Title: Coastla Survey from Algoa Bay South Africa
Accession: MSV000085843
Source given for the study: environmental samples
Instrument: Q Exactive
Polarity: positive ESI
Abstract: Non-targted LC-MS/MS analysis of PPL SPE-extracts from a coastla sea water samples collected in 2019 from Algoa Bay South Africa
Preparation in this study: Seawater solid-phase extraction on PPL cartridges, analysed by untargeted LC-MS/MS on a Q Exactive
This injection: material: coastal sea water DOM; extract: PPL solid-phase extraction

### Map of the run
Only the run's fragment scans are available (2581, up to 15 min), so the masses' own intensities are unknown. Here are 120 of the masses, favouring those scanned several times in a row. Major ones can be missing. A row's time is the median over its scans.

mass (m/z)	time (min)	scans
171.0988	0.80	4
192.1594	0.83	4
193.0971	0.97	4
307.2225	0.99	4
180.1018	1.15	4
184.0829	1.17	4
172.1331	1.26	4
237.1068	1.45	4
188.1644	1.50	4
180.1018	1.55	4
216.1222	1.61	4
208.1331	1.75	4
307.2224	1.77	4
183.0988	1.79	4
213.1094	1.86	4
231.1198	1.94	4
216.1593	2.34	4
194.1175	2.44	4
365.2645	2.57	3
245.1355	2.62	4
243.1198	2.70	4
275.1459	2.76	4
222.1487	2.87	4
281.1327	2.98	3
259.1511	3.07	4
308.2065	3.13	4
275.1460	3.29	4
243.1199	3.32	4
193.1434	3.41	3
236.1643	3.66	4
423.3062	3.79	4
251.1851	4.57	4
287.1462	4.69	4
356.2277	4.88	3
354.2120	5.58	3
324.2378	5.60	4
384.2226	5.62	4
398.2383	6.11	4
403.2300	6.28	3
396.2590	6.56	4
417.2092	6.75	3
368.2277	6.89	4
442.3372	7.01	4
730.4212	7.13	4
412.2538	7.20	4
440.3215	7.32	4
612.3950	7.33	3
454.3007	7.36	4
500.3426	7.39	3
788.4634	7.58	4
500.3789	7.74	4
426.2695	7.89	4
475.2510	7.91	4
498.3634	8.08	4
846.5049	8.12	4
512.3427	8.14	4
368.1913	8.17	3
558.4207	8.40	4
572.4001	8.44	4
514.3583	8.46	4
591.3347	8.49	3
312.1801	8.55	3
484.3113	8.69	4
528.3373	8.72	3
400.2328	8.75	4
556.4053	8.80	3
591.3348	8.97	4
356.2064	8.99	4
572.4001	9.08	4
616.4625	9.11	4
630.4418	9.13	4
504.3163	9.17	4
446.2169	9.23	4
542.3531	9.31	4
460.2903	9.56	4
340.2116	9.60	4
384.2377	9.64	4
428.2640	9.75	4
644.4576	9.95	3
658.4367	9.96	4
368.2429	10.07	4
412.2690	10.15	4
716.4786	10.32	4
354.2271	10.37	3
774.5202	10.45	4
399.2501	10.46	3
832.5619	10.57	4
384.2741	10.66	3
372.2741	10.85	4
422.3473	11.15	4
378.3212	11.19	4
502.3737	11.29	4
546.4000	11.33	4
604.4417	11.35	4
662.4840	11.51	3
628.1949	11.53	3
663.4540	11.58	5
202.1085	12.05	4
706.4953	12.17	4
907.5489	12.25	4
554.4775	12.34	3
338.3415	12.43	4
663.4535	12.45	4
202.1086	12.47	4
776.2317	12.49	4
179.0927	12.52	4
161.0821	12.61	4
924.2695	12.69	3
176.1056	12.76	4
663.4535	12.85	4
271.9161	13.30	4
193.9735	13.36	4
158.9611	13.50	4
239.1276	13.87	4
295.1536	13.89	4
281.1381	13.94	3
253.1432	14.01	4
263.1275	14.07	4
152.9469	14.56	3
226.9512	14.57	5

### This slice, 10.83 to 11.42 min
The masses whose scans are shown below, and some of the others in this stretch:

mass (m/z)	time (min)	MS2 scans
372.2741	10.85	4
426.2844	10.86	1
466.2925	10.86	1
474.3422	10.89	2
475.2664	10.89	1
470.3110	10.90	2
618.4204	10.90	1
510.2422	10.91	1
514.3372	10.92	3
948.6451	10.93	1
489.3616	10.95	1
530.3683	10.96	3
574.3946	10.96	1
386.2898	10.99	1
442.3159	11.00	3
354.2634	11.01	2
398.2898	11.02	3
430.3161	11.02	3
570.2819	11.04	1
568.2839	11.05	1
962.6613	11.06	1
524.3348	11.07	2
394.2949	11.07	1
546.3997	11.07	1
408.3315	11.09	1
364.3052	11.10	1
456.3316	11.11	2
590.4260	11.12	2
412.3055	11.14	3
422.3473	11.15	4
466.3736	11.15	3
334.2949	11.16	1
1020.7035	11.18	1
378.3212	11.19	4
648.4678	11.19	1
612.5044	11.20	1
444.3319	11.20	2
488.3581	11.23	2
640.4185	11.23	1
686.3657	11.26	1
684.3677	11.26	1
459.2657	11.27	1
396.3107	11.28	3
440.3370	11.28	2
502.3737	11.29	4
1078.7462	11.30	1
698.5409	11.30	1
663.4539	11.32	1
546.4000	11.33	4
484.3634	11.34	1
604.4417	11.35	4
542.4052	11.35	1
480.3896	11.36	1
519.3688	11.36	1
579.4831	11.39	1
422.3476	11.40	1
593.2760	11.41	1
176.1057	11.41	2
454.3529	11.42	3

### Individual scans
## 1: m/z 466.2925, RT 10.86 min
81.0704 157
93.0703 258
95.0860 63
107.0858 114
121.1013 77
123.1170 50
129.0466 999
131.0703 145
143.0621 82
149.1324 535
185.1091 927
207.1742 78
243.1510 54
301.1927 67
Tentative composition C24H45KNO5+. Another ion of the same compound would help confirm this. Some main peaks are unassigned, so the spectrum may be mixed.

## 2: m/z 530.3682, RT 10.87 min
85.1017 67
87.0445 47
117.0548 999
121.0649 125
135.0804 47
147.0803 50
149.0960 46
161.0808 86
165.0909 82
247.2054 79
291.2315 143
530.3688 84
[M+NH4]+ of C28H48O8; a weak lead is CCCCCCCCCc1ccc(OCCOCCOCCOCCOCCOCC(=O)OC)cc1 or something close to it. Estimated probability 0.52.
Fragment ions:
530.3688 C28H52NO8+ precursor
291.2315 C19H31O2+
247.2054 C17H27O+
165.0909 C10H13O2+
161.0808 C7H13O4+
149.0960 C10H13O+
147.0803 C10H11O+
135.0804 C9H11O+
121.0649 C8H9O+
117.0548 C5H9O3+
87.0445 C4H7O2+
85.1017 C6H13+
Possible structures for C28H48O8 [M+NH4]+ (probability):
CCCCCCCCCc1ccc(OCCOCCOCCOCCOCCOCC(=O)OC)cc1, p=0.27
CCCCCCC(C)(C)c1ccc(OCCOCCOCCOCCOCCOCC(=O)OC)cc1 (in silico), p=0.09
none of these, p=0.64

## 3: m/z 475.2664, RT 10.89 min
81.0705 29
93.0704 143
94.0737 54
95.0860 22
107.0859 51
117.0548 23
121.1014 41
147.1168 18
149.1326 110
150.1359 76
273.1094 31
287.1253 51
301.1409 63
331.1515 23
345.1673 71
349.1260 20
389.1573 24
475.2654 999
Tentative composition C25H40NaO7+. Estimated probability 0.58.
Fragment ions:
475.2654 C25H40NaO7+ precursor
389.1573 C19H26NaO7+ loss of C6H14
349.1260 C16H22NaO7+ loss of C9H18
345.1673 C18H26NaO5+ loss of C7H14O2
331.1515 C17H24NaO5+ loss of C8H16O2
301.1409 C16H22NaO4+ loss of C9H18O3
287.1253 C15H20NaO4+ loss of C10H20O3
273.1094 C14H18NaO4+
149.1326 C11H17+
147.1168 C11H15+
121.1014 C9H13+
117.0548 C5H9O3+
107.0859 C8H11+
95.0860 C7H11+
93.0704 C7H9+
81.0705 C6H9+

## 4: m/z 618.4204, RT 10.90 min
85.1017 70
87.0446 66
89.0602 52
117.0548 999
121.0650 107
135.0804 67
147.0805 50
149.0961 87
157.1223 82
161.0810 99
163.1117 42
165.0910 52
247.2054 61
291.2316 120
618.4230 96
[M+NH4]+ of C32H56O10; a weak lead is CCCCCCCCCc1ccc(OCCOCCOCCOCCOCCOCCOCCOCC(=O)OC)cc1 or something close to it. Estimated probability 0.52. Class: Phenol ethers.
Fragment ions:
618.4230 C32H60NO10+ precursor
291.2316 C19H31O2+
247.2054 C17H27O+
165.0910 C10H13O2+
163.1117 C11H15O+
161.0810 C7H13O4+
157.1223 C9H17O2+
149.0961 C10H13O+
147.0805 C10H11O+
135.0804 C9H11O+
121.0650 C8H9O+
117.0548 C5H9O3+
89.0602 C4H9O2+
87.0446 C4H7O2+
85.1017 C6H13+
Possible structures for C32H56O10 [M+NH4]+ (probability):
CCCCCCCCCc1ccc(OCCOCCOCCOCCOCCOCCOCCOCC(=O)OC)cc1, p=0.35
CCCCCCCCCc1ccc(OCCOCCOCCOCCOCCOCCOCCOCCC(=O)O)cc1, p=0.07
none of these, p=0.58

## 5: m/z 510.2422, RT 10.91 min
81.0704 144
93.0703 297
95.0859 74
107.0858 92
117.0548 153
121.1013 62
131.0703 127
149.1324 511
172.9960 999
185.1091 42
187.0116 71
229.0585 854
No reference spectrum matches. No confident formula. By mass alone: 149.1324 C11H17+, 131.0703 C6H11O3+, 121.1013 C9H13+, 117.0548 C5H9O3+, 107.0858 C8H11+, 95.0859 C7H11+, 93.0703 C7H9+.

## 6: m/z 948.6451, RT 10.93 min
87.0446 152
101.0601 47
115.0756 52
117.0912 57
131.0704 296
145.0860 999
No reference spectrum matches. No confident formula. By mass alone: 145.0860 C7H13O3+, 131.0704 C6H11O3+, 117.0912 C6H13O2+, 115.0756 C6H11O2+.

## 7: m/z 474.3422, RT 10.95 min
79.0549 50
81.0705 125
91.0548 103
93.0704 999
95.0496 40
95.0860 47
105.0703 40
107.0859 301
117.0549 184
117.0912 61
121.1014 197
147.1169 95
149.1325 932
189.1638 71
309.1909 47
Tentative composition C25H48NO7+. Estimated probability 0.65.
Fragment ions:
309.1909 C14H29O7+ loss of C11H19N
189.1638 C14H21+
149.1325 C11H17+
147.1169 C11H15+
121.1014 C9H13+
117.0912 C6H13O2+
117.0549 C5H9O3+
107.0859 C8H11+
105.0703 C8H9+
95.0860 C7H11+
95.0496 C6H7O+
93.0704 C7H9+
91.0548 C7H7+
81.0705 C6H9+
79.0549 C6H7+

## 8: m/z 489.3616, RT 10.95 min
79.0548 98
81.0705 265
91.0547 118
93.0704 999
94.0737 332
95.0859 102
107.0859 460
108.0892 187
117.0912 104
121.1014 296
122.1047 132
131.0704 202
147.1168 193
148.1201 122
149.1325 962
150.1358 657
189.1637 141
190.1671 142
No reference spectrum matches. No confident formula. By mass alone: 149.1325 C11H17+, 147.1168 C11H15+, 131.0704 C6H11O3+, 121.1014 C9H13+, 117.0912 C6H13O2+, 107.0859 C8H11+, 95.0859 C7H11+, 93.0704 C7H9+, 91.0547 C7H7+.

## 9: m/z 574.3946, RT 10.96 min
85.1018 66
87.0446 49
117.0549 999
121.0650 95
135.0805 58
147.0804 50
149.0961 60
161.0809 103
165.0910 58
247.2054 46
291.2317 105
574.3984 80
[M+NH4]+ of C30H52O9; a weak lead is CCCCCCCCCc1ccc(OCCOCCOCCOCCOCCOCCOCC(=O)OC)cc1 or something close to it. Estimated probability 0.53. Class: Phenol ethers.
Fragment ions:
574.3984 C30H56NO9+ precursor
291.2317 C19H31O2+
247.2054 C17H27O+
165.0910 C10H13O2+
161.0809 C7H13O4+
149.0961 C10H13O+
147.0804 C10H11O+
135.0805 C9H11O+
121.0650 C8H9O+
117.0549 C5H9O3+
87.0446 C4H7O2+
85.1018 C6H13+
Possible structures for C30H52O9 [M+NH4]+ (probability):
CCCCCCCCCc1ccc(OCCOCCOCCOCCOCCOCCOCC(=O)OC)cc1, p=0.41
CCCCCCCCCc1ccc(OCCOCCOCCOCCOCCOCCOCCC(=O)O)cc1, p=0.19
none of these, p=0.40

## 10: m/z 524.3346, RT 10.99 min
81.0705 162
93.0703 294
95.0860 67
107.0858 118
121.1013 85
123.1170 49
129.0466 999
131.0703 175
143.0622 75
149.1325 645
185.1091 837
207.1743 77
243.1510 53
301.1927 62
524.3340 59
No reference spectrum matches. Formula candidates: C25H51NO8P+ 0.68. Top candidate: [M+H]+ of C25H50NO8P. Assuming C25H51NO8P+: fragments: 301.1927 C16H30O3P+, 207.1743 C14H23O+, 149.1325 C11H17+, 131.0703 C6H11O3+, 123.1170 C9H15+, 121.1013 C9H13+, 107.0858 C8H11+, 95.0860 C7H11+, 93.0703 C7H9+, 81.0705 C6H9+.

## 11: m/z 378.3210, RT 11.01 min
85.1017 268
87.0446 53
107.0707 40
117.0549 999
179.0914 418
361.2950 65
[M+NH4]+ of C20H40O5; a weak lead is methyl 2-[2-(2-tridecoxyethoxy)ethoxy]acetate, CCCCCCCCCCCCCOCCOCCOCC(=O)OC or something close to it. Estimated probability 0.54.
Fragment ions:
361.2950 C20H41O5+ loss of NH3
179.0914 C7H15O5+ loss of C13H29N
117.0549 C5H9O3+
107.0707 C4H11O3+
87.0446 C4H7O2+
85.1017 C6H13+

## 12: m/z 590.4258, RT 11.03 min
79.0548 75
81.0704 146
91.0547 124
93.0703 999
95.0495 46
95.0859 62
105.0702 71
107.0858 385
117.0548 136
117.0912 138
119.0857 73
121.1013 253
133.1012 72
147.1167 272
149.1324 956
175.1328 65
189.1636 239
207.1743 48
Tentative composition C31H60NO9+. This spectrum alone may not be enough to confirm it. Estimated probability 0.83.
Fragment ions:
207.1743 C14H23O+
189.1636 C14H21+
175.1328 C9H19O3+
149.1324 C11H17+
147.1167 C11H15+
133.1012 C10H13+
121.1013 C9H13+
119.0857 C9H11+
117.0912 C6H13O2+
117.0548 C5H9O3+
107.0858 C8H11+
105.0702 C8H9+
95.0859 C7H11+
95.0495 C6H7O+
93.0703 C7H9+
91.0547 C7H7+
81.0704 C6H9+
79.0548 C6H7+
Possible structures for C31H56O9 [M+NH4]+ (probability):
CCCCCCCCCc1ccc(OCCOCCOCCOCCOCCOCCOCCOCCO)cc1, p=0.19
CCCCCCC(C)(C)c1ccc(OCCOCCOCCOCCOCCOCCOCCOCCO)cc1, p=0.08
none of these, p=0.73

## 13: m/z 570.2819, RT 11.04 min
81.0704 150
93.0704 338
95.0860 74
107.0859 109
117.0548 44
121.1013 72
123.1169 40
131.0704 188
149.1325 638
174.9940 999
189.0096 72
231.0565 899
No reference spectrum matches. Formula candidates: C28H45NO9P+ 0.66. Top candidate: [M+H]+ of C28H44NO9P. Assuming C28H45NO9P+: assigned product ions: 149.1325 C11H17+, 131.0704 C6H11O3+, 123.1169 C9H15+, 121.1013 C9H13+, 117.0548 C5H9O3+, 107.0859 C8H11+, 95.0860 C7H11+, 93.0704 C7H9+, 81.0704 C6H9+.

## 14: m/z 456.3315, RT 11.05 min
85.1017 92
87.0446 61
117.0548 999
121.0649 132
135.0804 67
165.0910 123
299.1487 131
C25H46NO6+; most likely C25H42O6 as [M+NH4]+. No structure assigned. Estimated probability 0.87.
Fragment ions:
299.1487 C15H23O6+ loss of C10H23N
165.0910 C10H13O2+
135.0804 C9H11O+
121.0649 C8H9O+
117.0548 C5H9O3+
87.0446 C4H7O2+
85.1017 C6H13+

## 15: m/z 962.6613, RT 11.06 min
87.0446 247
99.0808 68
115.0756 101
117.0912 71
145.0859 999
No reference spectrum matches. No confident formula. By mass alone: 145.0859 C7H13O3+, 117.0912 C6H13O2+, 115.0756 C6H11O2+, 99.0808 C6H11O+.

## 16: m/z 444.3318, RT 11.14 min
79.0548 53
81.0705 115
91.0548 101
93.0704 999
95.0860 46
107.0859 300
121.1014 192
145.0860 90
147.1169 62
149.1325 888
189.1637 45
C24H46NO6+; most likely C24H42O6 as [M+NH4]+. No structure assigned. Estimated probability 0.85.
Fragment ions:
189.1637 C14H21+
149.1325 C11H17+
147.1169 C11H15+
145.0860 C7H13O3+
121.1014 C9H13+
107.0859 C8H11+
95.0860 C7H11+
93.0704 C7H9+
91.0548 C7H7+
81.0705 C6H9+
79.0548 C6H7+

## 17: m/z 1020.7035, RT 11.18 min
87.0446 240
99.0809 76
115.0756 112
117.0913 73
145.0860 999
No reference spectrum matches. No confident formula. By mass alone: 145.0860 C7H13O3+, 117.0913 C6H13O2+, 115.0756 C6H11O2+, 99.0809 C6H11O+.

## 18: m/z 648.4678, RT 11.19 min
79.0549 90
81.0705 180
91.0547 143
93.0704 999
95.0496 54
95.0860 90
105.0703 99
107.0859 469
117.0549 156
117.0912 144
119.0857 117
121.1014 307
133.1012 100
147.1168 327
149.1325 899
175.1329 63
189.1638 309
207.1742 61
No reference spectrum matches. Formula candidates: C34H66NO10+ 0.76. Assuming C34H66NO10+: fragment formulas: 207.1742 C14H23O+, 189.1638 C14H21+, 175.1329 C9H19O3+, 149.1325 C11H17+, 147.1168 C11H15+, 133.1012 C10H13+, 121.1014 C9H13+, 119.0857 C9H11+, 117.0912 C6H13O2+, 117.0549 C5H9O3+, 107.0859 C8H11+, 105.0703 C8H9+, 95.0860 C7H11+, 95.0496 C6H7O+, 93.0704 C7H9+, 91.0547 C7H7+, 81.0705 C6H9+, 79.0549 C6H7+.

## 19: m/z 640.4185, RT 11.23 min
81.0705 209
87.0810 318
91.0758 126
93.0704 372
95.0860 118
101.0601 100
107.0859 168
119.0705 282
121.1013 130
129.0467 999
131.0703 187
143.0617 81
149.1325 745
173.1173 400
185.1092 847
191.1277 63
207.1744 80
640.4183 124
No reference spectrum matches. Formula candidates: C31H63NO10P+ 0.29. By mass alone: 173.1173 C9H17O3+, 149.1325 C11H17+, 131.0703 C6H11O3+, 121.1013 C9H13+, 119.0705 C5H11O3+, 107.0859 C8H11+, 101.0601 C5H9O2+, 95.0860 C7H11+, 93.0704 C7H9+, 91.0758 C4H11O2+, 87.0810 C5H11O+.

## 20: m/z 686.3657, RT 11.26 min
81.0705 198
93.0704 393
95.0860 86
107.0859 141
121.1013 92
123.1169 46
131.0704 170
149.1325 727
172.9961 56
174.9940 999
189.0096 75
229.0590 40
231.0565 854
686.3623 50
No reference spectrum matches. Formula candidates: C34H57NO11P+ 0.31. By mass alone: 149.1325 C11H17+, 131.0704 C6H11O3+, 121.1013 C9H13+, 107.0859 C8H11+, 95.0860 C7H11+, 93.0704 C7H9+.

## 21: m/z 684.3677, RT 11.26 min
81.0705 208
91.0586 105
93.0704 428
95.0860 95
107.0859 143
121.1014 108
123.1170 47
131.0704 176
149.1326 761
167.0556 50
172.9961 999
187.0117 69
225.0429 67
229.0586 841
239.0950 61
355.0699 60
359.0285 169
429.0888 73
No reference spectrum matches. No confident formula. By mass alone: 149.1326 C11H17+, 131.0704 C6H11O3+, 121.1014 C9H13+, 107.0859 C8H11+, 95.0860 C7H11+, 93.0704 C7H9+.

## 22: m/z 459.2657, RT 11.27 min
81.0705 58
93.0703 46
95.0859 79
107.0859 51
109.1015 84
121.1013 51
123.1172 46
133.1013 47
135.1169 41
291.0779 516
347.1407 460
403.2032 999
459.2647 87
Tentative composition C27H40O4P+. Estimated probability 0.54.
Fragment ions:
459.2647 C27H40O4P+ precursor
403.2032 C23H32O4P+ loss of C4H8
347.1407 C19H24O4P+ loss of C8H16
291.0779 C15H16O4P+ loss of C12H24
135.1169 C10H15+
133.1013 C10H13+
123.1172 C9H15+
121.1013 C9H13+
109.1015 C8H13+
107.0859 C8H11+
95.0859 C7H11+
93.0703 C7H9+
81.0705 C6H9+

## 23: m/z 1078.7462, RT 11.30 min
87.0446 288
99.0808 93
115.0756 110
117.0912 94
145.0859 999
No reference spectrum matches. No confident formula. By mass alone: 145.0859 C7H13O3+, 117.0912 C6H13O2+, 115.0756 C6H11O2+, 99.0808 C6H11O+.

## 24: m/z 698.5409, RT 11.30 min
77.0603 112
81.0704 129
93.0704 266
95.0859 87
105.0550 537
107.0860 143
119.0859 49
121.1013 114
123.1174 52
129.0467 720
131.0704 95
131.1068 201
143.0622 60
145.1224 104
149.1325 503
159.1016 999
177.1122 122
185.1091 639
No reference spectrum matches. No confident formula. By mass alone: 159.1016 C8H15O3+, 149.1325 C11H17+, 145.1224 C8H17O2+, 131.1068 C7H15O2+, 131.0704 C6H11O3+, 121.1013 C9H13+, 107.0860 C8H11+, 105.0550 C4H9O3+, 95.0859 C7H11+, 93.0704 C7H9+.

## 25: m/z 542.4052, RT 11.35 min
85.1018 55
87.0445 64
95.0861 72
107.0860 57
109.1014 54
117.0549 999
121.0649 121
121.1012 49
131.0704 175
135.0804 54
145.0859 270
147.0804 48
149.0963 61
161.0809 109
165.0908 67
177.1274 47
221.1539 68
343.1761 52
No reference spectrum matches. Formula candidates: C30H56NO7+ 0.78. Assuming C30H56NO7+: fragment formulas: 343.1761 C17H27O7+, 221.1539 C14H21O2+, 177.1274 C12H17O+, 165.0908 C10H13O2+, 161.0809 C7H13O4+, 149.0963 C10H13O+, 147.0804 C10H11O+, 145.0859 C7H13O3+, 135.0804 C9H11O+, 131.0704 C6H11O3+, 121.1012 C9H13+, 121.0649 C8H9O+, 117.0549 C5H9O3+, 109.1014 C8H13+, 107.0860 C8H11+, 95.0861 C7H11+, 87.0445 C4H7O2+, 85.1018 C6H13+.

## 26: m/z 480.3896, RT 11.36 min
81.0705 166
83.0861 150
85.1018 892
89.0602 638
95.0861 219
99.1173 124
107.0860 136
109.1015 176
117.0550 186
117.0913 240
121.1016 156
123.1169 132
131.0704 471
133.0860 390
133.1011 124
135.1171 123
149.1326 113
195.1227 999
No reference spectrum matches. No confident formula. By mass alone: 149.1326 C11H17+, 135.1171 C10H15+, 133.1011 C10H13+, 133.0860 C6H13O3+, 131.0704 C6H11O3+, 123.1169 C9H15+, 121.1016 C9H13+, 117.0913 C6H13O2+, 117.0550 C5H9O3+, 109.1015 C8H13+, 107.0860 C8H11+, 99.1173 C7H15+, 95.0861 C7H11+, 89.0602 C4H9O2+.

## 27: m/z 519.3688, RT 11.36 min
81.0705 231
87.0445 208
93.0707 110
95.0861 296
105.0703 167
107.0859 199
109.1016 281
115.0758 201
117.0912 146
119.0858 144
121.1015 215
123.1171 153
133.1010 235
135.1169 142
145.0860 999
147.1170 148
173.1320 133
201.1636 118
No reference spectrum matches. Formula candidates: C31H51O6+ 0.31. By mass alone: 147.1170 C11H15+, 145.0860 C7H13O3+, 135.1169 C10H15+, 133.1010 C10H13+, 123.1171 C9H15+, 121.1015 C9H13+, 119.0858 C9H11+, 117.0912 C6H13O2+, 115.0758 C6H11O2+, 109.1016 C8H13+, 107.0859 C8H11+, 105.0703 C8H9+, 87.0445 C4H7O2+.

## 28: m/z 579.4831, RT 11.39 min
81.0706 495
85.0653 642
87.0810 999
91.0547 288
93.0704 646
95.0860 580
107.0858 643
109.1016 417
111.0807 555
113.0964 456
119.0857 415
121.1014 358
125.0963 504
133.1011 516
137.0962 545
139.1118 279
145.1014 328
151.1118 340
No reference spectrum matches. No confident formula. By mass alone: 151.1118 C10H15O+, 145.1014 C11H13+, 139.1118 C9H15O+, 137.0962 C9H13O+, 133.1011 C10H13+, 125.0963 C8H13O+, 121.1014 C9H13+, 119.0857 C9H11+, 113.0964 C7H13O+, 111.0807 C7H11O+, 109.1016 C8H13+, 107.0858 C8H11+, 95.0860 C7H11+, 93.0704 C7H9+, 91.0547 C7H7+.

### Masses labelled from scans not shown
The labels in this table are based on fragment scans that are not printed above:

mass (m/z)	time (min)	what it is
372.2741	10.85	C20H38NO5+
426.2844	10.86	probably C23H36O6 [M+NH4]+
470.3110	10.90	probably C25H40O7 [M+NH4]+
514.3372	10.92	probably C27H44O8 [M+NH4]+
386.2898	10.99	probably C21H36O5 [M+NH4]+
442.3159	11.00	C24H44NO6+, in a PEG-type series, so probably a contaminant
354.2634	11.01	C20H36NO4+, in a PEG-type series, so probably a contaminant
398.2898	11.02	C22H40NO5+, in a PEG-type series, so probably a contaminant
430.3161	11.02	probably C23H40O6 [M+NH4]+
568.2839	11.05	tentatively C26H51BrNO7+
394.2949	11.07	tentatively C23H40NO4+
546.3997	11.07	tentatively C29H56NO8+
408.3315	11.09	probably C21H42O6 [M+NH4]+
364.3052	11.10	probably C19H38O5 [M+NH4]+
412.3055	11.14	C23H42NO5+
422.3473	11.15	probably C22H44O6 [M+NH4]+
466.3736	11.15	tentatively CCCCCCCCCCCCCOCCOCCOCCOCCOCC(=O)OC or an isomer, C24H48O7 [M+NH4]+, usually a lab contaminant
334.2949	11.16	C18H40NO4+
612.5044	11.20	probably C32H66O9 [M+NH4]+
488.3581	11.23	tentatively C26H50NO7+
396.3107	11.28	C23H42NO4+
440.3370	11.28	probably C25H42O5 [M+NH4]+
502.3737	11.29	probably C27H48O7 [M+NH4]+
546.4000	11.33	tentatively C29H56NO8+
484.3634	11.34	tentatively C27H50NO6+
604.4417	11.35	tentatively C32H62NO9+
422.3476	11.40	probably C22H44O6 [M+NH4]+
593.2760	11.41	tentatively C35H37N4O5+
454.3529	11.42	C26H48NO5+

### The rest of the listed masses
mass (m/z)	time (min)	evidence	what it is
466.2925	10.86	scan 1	tentatively C24H45KNO5+ (the spectrum may be mixed)
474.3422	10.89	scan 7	tentatively C25H48NO7+
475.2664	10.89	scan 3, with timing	probably [M+Na]+ of the molecule that gives 470.3110 (C25H40O7)
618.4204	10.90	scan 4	tentatively CCCCCCCCCc1ccc(OCCOCCOCCOCCOCCOCCOCCOCC(=O)OC)cc1 or an isomer, C32H56O10 [M+NH4]+, usually a lab contaminant
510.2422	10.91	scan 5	not assigned
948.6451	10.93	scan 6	not assigned
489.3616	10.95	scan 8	not assigned
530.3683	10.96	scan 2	tentatively CCCCCCCCCc1ccc(OCCOCCOCCOCCOCCOCC(=O)OC)cc1 or an isomer, C28H48O8 [M+NH4]+, usually a lab contaminant
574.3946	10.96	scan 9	tentatively CCCCCCCCCc1ccc(OCCOCCOCCOCCOCCOCCOCC(=O)OC)cc1 or an isomer, C30H52O9 [M+NH4]+, usually a lab contaminant
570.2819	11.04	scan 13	not assigned
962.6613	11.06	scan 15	not assigned
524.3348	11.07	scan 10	not assigned
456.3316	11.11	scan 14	probably C25H42O6 [M+NH4]+
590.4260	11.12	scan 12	tentatively C31H60NO9+
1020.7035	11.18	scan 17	not assigned
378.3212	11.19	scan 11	tentatively methyl 2-[2-(2-tridecoxyethoxy)ethoxy]acetate or an isomer, C20H40O5 [M+NH4]+, usually a lab contaminant
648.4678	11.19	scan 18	not assigned
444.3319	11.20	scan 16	probably C24H42O6 [M+NH4]+
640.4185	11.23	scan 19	not assigned
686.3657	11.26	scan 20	not assigned
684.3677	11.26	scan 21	not assigned
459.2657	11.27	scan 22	tentatively C27H40O4P+
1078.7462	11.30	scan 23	not assigned
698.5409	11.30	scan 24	not assigned
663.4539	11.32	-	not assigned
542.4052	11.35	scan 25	not assigned
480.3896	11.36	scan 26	not assigned
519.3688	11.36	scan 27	not assigned
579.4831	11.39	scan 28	not assigned
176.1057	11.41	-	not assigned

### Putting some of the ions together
- At 10.90 min, 2 masses probably come from one molecule, C25H40O7: 470.3110 [M+NH4]+ and 475.2664 [M+Na]+.